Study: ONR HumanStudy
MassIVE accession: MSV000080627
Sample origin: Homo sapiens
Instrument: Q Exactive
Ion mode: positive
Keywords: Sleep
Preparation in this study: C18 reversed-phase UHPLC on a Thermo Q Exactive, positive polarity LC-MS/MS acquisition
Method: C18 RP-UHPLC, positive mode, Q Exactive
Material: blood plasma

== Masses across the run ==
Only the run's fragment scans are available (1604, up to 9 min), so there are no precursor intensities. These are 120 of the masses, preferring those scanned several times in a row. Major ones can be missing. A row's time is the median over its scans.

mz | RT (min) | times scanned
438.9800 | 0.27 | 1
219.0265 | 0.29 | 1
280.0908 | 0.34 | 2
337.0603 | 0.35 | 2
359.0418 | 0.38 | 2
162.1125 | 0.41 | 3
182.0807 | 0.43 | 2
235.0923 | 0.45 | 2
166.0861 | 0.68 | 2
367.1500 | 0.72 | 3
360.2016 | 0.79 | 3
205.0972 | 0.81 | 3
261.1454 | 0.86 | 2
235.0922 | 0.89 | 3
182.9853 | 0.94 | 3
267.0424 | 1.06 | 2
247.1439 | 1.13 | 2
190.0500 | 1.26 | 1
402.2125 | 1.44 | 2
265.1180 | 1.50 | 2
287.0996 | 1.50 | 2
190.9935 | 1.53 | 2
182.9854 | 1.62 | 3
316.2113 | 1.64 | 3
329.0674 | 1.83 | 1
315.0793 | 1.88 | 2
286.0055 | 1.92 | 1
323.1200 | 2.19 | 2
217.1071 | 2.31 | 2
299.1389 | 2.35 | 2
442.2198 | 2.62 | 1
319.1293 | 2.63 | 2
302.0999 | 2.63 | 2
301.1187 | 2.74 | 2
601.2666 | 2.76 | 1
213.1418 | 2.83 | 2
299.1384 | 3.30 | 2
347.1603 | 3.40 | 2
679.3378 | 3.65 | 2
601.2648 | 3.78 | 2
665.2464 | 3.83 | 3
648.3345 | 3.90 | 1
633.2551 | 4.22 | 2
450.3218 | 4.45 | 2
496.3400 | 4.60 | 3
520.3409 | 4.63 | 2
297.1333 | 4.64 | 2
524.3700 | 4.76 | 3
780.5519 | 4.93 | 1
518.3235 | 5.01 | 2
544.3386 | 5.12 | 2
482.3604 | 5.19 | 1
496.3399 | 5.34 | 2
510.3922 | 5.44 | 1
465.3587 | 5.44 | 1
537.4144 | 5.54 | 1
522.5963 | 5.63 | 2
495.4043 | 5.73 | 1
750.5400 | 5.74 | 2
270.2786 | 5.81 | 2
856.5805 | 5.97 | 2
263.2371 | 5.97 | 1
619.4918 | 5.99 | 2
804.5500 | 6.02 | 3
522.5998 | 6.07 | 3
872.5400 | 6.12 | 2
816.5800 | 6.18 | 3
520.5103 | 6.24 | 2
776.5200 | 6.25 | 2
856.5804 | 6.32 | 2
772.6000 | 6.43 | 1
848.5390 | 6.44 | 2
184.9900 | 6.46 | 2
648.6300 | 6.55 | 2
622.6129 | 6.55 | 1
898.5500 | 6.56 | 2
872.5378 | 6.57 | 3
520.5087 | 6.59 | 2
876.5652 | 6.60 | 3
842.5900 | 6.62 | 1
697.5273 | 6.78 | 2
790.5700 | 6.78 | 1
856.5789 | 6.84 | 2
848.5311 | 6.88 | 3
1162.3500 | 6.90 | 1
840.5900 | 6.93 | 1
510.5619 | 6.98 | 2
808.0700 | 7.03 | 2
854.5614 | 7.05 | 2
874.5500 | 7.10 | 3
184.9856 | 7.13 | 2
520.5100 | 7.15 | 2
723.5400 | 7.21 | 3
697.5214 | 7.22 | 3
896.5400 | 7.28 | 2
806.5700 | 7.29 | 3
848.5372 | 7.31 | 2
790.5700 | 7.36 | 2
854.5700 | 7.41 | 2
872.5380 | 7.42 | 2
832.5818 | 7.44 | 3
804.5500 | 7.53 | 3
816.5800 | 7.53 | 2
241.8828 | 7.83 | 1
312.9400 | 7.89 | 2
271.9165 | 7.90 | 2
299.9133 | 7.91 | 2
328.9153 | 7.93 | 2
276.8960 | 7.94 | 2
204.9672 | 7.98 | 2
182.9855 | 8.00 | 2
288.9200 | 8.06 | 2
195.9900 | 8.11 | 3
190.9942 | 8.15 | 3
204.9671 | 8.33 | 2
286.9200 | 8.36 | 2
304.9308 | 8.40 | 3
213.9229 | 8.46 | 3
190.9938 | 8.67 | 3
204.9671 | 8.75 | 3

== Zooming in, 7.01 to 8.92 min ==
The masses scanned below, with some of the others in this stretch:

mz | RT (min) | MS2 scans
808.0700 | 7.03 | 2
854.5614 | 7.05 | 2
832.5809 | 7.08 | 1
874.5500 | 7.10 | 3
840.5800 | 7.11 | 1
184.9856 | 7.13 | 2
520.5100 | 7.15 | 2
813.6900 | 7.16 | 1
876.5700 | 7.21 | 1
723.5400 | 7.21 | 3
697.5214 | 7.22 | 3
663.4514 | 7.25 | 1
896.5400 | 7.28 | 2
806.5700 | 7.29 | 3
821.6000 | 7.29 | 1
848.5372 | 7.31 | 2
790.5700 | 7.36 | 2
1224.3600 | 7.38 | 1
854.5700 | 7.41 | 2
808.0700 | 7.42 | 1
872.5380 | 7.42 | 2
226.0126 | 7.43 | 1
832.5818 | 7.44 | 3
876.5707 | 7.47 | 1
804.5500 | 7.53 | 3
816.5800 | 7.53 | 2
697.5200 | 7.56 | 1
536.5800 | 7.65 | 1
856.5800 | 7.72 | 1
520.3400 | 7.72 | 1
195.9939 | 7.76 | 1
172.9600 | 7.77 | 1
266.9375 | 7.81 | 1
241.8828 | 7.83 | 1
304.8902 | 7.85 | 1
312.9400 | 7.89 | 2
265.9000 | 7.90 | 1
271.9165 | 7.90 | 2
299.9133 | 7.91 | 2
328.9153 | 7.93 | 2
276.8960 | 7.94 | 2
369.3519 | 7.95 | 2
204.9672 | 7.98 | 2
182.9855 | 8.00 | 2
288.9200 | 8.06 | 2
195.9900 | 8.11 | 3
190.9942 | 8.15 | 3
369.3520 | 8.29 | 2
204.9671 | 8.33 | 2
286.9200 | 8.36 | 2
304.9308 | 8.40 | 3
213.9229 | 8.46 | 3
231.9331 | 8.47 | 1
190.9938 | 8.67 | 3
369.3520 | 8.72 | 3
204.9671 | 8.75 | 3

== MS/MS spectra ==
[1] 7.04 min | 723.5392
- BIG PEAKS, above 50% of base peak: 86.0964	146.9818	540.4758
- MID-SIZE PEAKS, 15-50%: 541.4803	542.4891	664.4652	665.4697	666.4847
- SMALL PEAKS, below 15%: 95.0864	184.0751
Ion C39H77N2NaO6P+, likely [M+Na]+ of C39H77N2O6P; structure open. Estimated probability 0.98. Class: Sphingolipids.
Fragment ions:
  666.4847 C36H70NNaO6P+ (C3H7N lost)
  664.4652 C36H68NNaO6P+ (C3H9N lost)
  542.4891 C34H65NNaO2+ (C5H12NO4P lost)
  184.0751 C12H10NO+
  146.9818 C2H5NaO4P+
  95.0864 C7H11+
  86.0964 C5H12N+

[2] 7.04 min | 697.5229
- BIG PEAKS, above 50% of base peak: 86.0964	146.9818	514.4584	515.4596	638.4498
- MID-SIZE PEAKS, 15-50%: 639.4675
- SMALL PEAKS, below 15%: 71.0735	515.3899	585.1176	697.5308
[M+Na]+ of SM 32:1;O2, C37H75N2O6P. Estimated probability 0.97.
Fragment ions:
  697.5308 precursor
  638.4498 C34H66NNaO6P+ (C3H9N lost)
  514.4584 C32H61NNaO2+ (C5H14NO4P lost)
  146.9818 C2H5NaO4P+
  86.0964 C5H12N+

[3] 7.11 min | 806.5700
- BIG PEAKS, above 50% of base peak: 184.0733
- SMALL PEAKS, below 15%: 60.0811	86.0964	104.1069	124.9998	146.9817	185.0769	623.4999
[M+H]+ of PC 38:6, C46H80NO8P. Estimated probability 0.97.
Fragment ions:
  184.0733 C5H15NO4P+
  124.9998 C2H6O4P+
  86.0964 C5H12N+

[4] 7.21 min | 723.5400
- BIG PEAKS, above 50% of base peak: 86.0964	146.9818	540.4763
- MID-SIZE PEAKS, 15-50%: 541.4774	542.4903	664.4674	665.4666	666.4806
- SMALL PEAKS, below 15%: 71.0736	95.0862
Ion C39H77N2NaO6P+, likely [M+Na]+ of C39H77N2O6P; structure open. Estimated probability 0.97. Class: Sphingolipids.
Fragment ions:
  666.4806 C36H70NNaO6P+ (C3H7N lost)
  665.4666 C35H67N2NaO6P+ (C4H10 lost)
  664.4674 C36H68NNaO6P+ (C3H9N lost)
  146.9818 C2H5NaO4P+
  95.0862 C7H11+
  86.0964 C5H12N+

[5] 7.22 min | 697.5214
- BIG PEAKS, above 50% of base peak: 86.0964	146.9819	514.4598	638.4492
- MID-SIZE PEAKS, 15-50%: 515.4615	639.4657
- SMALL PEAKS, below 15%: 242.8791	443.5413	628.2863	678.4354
[M+Na]+ of SM 32:1;O2, C37H75N2O6P. Estimated probability 0.96.
Fragment ions:
  638.4492 C34H66NNaO6P+ (C3H9N lost)
  146.9819 C2H5NaO4P+
  86.0964 C5H12N+

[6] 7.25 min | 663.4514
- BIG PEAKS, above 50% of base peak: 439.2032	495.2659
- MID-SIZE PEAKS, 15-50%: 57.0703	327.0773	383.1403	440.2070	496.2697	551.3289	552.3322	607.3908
Level 2: Tris(2,4-di-tert-butylphenyl)phosphate | C42H63O4P | [M+H]+ | CC(C)(C)c1ccc(OP(=O)(Oc2ccc(C(C)(C)C)cc2C(C)(C)C)Oc2ccc(C(C)(C)C)cc2C(C)(C)C)c(C(C)(C)C)c1. Class: Organic acids and derivatives / Organic phosphoric acids and derivatives.
Fragment ions:
  607.3908 C38H56O4P+ (C4H8 lost)
  551.3289 C34H48O4P+ (C8H16 lost)
  495.2659 C30H40O4P+ (C12H24 lost)
  439.2032 C26H32O4P+
  383.1403 C22H24O4P+
  327.0773 C18H16O4P+

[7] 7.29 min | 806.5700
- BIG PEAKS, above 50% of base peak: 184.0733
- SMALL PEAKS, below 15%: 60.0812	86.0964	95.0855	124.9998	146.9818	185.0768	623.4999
[M+H]+ of PC 38:6, C46H80NO8P. Estimated probability 0.96.
Fragment ions:
  184.0733 C5H15NO4P+
  124.9998 C2H6O4P+
  86.0964 C5H12N+

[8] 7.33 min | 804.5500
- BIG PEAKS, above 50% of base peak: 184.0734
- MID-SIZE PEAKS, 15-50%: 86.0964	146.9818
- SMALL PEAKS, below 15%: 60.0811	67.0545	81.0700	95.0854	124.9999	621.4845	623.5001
[M+H]+ of PC 38:7, C46H78NO8P. Estimated probability 0.92.
Fragment ions:
  184.0734 C5H15NO4P+
  124.9999 C2H6O4P+
  86.0964 C5H12N+

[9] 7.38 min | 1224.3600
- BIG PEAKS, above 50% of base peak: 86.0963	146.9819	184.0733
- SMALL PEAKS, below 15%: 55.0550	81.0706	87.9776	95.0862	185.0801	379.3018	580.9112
Small ions: 86.0963 C5H12N+, 81.0706 C6H9+.

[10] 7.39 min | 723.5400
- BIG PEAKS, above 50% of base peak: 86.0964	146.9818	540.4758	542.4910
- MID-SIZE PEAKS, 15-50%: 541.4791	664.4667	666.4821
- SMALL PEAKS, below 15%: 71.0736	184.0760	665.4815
Ion C39H77N2NaO6P+, likely [M+Na]+ of C39H77N2O6P; structure open. Estimated probability 0.96. Class: Sphingolipids.
Fragment ions:
  666.4821 C36H70NNaO6P+ (C3H7N lost)
  664.4667 C36H68NNaO6P+ (C3H9N lost)
  184.0760 C12H10NO+
  146.9818 C2H5NaO4P+
  86.0964 C5H12N+

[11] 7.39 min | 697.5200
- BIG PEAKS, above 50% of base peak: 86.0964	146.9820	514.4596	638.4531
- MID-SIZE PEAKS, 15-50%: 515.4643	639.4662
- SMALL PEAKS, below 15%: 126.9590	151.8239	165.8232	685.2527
[M+Na]+ of SM 32:1;O2, C37H75N2O6P. Estimated probability 0.96.
Fragment ions:
  638.4531 C34H66NNaO6P+ (C3H9N lost)
  146.9820 C2H5NaO4P+
  86.0964 C5H12N+

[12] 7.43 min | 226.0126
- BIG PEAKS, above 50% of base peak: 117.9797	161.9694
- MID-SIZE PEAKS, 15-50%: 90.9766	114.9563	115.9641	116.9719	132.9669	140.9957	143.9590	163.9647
Reads as inorganic or metal-containing ion. Estimated probability 0.80.

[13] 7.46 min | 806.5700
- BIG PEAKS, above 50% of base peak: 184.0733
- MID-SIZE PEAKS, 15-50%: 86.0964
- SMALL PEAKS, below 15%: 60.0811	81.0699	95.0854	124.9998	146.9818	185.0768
[M+H]+ of PC 38:6, C46H80NO8P. Estimated probability 0.97.
Fragment ions:
  184.0733 C5H15NO4P+
  124.9998 C2H6O4P+
  86.0964 C5H12N+

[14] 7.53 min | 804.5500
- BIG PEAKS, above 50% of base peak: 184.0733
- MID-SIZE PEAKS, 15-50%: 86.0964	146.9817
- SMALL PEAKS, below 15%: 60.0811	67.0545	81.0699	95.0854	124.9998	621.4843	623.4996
[M+H]+ of PC 38:7, C46H78NO8P. Estimated probability 0.92.
Fragment ions:
  184.0733 C5H15NO4P+
  124.9998 C2H6O4P+
  86.0964 C5H12N+

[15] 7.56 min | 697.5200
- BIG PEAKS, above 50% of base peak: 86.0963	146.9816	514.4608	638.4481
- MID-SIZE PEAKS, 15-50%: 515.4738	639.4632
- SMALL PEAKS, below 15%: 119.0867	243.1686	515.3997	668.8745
[M+Na]+ of SM 32:1;O2, C37H75N2O6P. Estimated probability 0.95.
Fragment ions:
  638.4481 C34H66NNaO6P+ (C3H9N lost)
  515.3997 C28H56N2O4P+ (C9H19NaO2 lost)
  243.1686 C10H24N2NaO3+
  146.9816 C2H5NaO4P+
  86.0963 C5H12N+

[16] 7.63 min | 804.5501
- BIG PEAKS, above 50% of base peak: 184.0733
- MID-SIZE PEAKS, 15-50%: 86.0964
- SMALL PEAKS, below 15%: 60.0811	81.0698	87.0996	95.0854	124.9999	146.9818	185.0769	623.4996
Ion C46H79NO8P+, likely [M+H]+ of C46H78NO8P; structure open. Estimated probability 0.98.
Fragment ions:
  184.0733 C5H15NO4P+
  124.9999 C2H6O4P+
  86.0964 C5H12N+

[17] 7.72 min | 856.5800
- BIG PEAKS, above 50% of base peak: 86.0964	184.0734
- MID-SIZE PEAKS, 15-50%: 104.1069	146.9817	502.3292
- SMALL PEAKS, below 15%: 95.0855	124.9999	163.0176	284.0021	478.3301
[M+H]+ of PC 42:9, C50H82NO8P. Estimated probability 0.93.
Fragment ions:
  184.0734 C5H15NO4P+
  124.9999 C2H6O4P+
  104.1069 C5H14NO+
  95.0855 C7H11+
  86.0964 C5H12N+

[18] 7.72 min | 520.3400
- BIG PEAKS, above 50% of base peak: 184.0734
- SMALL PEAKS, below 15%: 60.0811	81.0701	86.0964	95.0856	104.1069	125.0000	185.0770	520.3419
Lipid: LPC 18:2 (C26H50NO7P, [M+H]+). The chain is known only by its carbons and double bonds.
Fragment ions:
  520.3419 precursor
  184.0734 C5H15NO4P+
  125.0000 C2H6O4P+
  104.1069 C5H14NO+
  86.0964 C5H12N+

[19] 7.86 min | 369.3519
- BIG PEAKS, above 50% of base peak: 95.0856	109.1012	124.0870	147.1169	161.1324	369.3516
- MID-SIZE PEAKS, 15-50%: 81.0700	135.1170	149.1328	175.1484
Composition C27H45+; not identified further. Estimated probability 1.00. Class: Steroids and steroid derivatives.
Fragment ions:
  369.3516 precursor
  175.1484 C13H19+ (C14H26 lost)
  161.1324 C12H17+
  149.1328 C11H17+
  147.1169 C11H15+
  135.1170 C10H15+
  109.1012 C8H13+
  95.0856 C7H11+
  81.0700 C6H9+
Chance of each structure:
  Cholestan-3-One, CC(C)CCCC(C)C1CCC2C3CCC4CC(=O)CCC4(C)C3CCC12C as [M+H-H2O]+ (0.18)
  5-beta-cholestan-3-beta,6-beta-diol, CC(C)CCCC(C)C1CCC2C3CC(O)C4CC(O)CCC4(C)C3CCC12C as [M+H-2H2O]+ (0.07)
  5beta-cholestane-3alpha,7alpha-diol, CC(C)CCCC(C)C1CCC2C3C(O)CC4CC(O)CCC4(C)C3CCC12C as [M+H-2H2O]+ (0.06)
  5alpha-Hydroxycholesterol, CC(C)CCCC(C)C1CCC2C3CCC4(O)CC(O)CCC4(C)C3CCC12C as [M+H-2H2O]+ (0.06)
  CC(C)CCCC(C)C1CCC2C3CCC4CC(O)CC(O)C4(C)C3CCC12C as [M+H-2H2O]+ (0.05)
  something else (0.58)

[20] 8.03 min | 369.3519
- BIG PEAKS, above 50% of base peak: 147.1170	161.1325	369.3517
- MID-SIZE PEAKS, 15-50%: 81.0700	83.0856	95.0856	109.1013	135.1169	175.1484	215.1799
Composition C27H45+; not identified further. Estimated probability 1.00. Class: Steroids and steroid derivatives.
Fragment ions:
  369.3517 precursor
  215.1799 C16H23+ (C11H22 lost)
  175.1484 C13H19+ (C14H26 lost)
  161.1325 C12H17+
  147.1170 C11H15+
  135.1169 C10H15+
  109.1013 C8H13+
  95.0856 C7H11+
  83.0856 C6H11+
  81.0700 C6H9+

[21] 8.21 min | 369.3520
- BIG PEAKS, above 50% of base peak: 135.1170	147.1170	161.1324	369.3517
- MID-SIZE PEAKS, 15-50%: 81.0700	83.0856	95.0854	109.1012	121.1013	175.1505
Composition C27H45+; not identified further. Estimated probability 1.00. Class: Steroids and steroid derivatives.
Fragment ions:
  369.3517 precursor
  161.1324 C12H17+
  147.1170 C11H15+
  135.1170 C10H15+
  121.1013 C9H13+
  109.1012 C8H13+
  95.0854 C7H11+
  83.0856 C6H11+
  81.0700 C6H9+

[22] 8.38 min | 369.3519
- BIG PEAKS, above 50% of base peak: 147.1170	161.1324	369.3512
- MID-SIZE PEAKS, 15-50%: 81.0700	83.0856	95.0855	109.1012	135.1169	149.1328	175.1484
Composition C27H45+; not identified further. Estimated probability 1.00. Class: Steroids and steroid derivatives.
Fragment ions:
  369.3512 precursor
  175.1484 C13H19+ (C14H26 lost)
  161.1324 C12H17+
  149.1328 C11H17+
  147.1170 C11H15+
  135.1169 C10H15+
  109.1012 C8H13+
  95.0855 C7H11+
  83.0856 C6H11+
  81.0700 C6H9+

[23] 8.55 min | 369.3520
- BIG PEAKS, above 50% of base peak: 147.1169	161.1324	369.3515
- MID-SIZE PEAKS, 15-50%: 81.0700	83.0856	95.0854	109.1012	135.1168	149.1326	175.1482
Composition C27H45+; not identified further. Estimated probability 1.00.
Fragment ions:
  369.3515 precursor
  175.1482 C13H19+ (C14H26 lost)
  161.1324 C12H17+
  149.1326 C11H17+
  147.1169 C11H15+
  135.1168 C10H15+
  109.1012 C8H13+
  95.0854 C7H11+
  83.0856 C6H11+
  81.0700 C6H9+

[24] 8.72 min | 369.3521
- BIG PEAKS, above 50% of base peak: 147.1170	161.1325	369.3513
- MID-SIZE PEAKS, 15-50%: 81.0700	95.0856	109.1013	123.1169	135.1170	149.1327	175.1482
Composition C27H45+; not identified further. Estimated probability 1.00. Class: Steroids and steroid derivatives.
Fragment ions:
  369.3513 precursor
  175.1482 C13H19+ (C14H26 lost)
  161.1325 C12H17+
  149.1327 C11H17+
  147.1170 C11H15+
  135.1170 C10H15+
  123.1169 C9H15+
  109.1013 C8H13+
  95.0856 C7H11+
  81.0700 C6H9+

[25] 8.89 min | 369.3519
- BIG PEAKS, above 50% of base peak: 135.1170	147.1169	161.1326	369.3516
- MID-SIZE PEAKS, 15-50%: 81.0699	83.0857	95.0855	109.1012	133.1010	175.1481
Composition C27H45+; not identified further. Estimated probability 1.00. Class: Steroids and steroid derivatives.
Fragment ions:
  369.3516 precursor
  175.1481 C13H19+ (C14H26 lost)
  161.1326 C12H17+
  147.1169 C11H15+
  135.1170 C10H15+
  133.1010 C10H13+
  109.1012 C8H13+
  95.0855 C7H11+
  83.0857 C6H11+
  81.0699 C6H9+

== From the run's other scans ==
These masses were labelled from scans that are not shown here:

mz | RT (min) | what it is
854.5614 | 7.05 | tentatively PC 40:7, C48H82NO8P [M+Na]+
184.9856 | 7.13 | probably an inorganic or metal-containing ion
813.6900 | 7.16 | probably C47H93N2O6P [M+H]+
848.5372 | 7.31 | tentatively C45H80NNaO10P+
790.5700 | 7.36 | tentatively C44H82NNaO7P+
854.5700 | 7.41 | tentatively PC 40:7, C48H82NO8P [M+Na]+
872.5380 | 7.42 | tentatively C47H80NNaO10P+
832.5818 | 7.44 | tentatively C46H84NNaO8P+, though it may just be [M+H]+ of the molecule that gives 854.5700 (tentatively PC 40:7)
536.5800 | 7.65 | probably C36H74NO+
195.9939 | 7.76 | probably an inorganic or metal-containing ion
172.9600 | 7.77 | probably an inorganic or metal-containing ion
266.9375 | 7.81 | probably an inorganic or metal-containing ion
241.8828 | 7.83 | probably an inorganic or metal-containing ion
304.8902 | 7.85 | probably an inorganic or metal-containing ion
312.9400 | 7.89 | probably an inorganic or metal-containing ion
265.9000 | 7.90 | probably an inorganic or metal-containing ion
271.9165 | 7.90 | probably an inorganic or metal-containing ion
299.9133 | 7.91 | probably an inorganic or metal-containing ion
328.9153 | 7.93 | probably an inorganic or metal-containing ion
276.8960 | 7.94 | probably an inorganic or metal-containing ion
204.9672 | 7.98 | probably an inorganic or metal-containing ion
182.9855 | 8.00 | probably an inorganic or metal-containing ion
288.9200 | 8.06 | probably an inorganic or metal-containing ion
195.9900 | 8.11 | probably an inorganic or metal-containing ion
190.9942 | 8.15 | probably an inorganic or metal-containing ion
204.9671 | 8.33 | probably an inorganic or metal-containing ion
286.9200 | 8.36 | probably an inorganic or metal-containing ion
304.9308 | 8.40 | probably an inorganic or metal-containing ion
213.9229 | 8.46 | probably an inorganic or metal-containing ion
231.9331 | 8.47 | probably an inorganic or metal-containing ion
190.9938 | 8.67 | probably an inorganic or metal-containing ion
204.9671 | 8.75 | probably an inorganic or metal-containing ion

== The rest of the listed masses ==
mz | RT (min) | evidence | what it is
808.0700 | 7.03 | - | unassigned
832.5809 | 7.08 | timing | probably [M+H]+ of the molecule that gives 854.5614 (tentatively PC 40:7)
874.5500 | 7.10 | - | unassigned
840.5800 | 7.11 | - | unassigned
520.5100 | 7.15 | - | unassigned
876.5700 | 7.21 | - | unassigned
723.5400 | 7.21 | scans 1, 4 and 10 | probably C39H77N2O6P [M+Na]+
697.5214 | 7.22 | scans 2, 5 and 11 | SM 32:1;O2, C37H75N2O6P [M+Na]+
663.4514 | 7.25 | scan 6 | putatively Tris(2,4-di-tert-butylphenyl)phosphate, C42H63O4P [M+H]+, usually a lab contaminant
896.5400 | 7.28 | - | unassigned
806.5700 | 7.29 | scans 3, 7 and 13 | PC 38:6, C46H80NO8P [M+H]+
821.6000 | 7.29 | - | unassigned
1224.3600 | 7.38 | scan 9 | unassigned
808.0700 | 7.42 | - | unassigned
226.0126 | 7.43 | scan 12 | probably an inorganic or metal-containing ion
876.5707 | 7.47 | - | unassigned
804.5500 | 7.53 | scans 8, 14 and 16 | PC 38:7, C46H78NO8P [M+H]+
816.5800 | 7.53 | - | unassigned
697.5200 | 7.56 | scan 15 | SM 32:1;O2, C37H75N2O6P [M+Na]+
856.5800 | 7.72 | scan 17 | PC 42:9, C50H82NO8P [M+H]+
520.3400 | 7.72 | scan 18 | LPC 18:2, C26H50NO7P [M+H]+
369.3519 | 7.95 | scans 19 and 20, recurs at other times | C27H45+ (perhaps background, or a peak's tail)
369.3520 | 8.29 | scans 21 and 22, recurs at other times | C27H45+ (perhaps background, or a peak's tail)
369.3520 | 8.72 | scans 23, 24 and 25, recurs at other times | C27H45+ (perhaps background, or a peak's tail)

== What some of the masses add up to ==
- At 7.05 min, 2 masses probably come from one molecule, tentatively PC 40:7 (C48H82NO8P): 854.5614 [M+Na]+ and 832.5809 [M+H]+.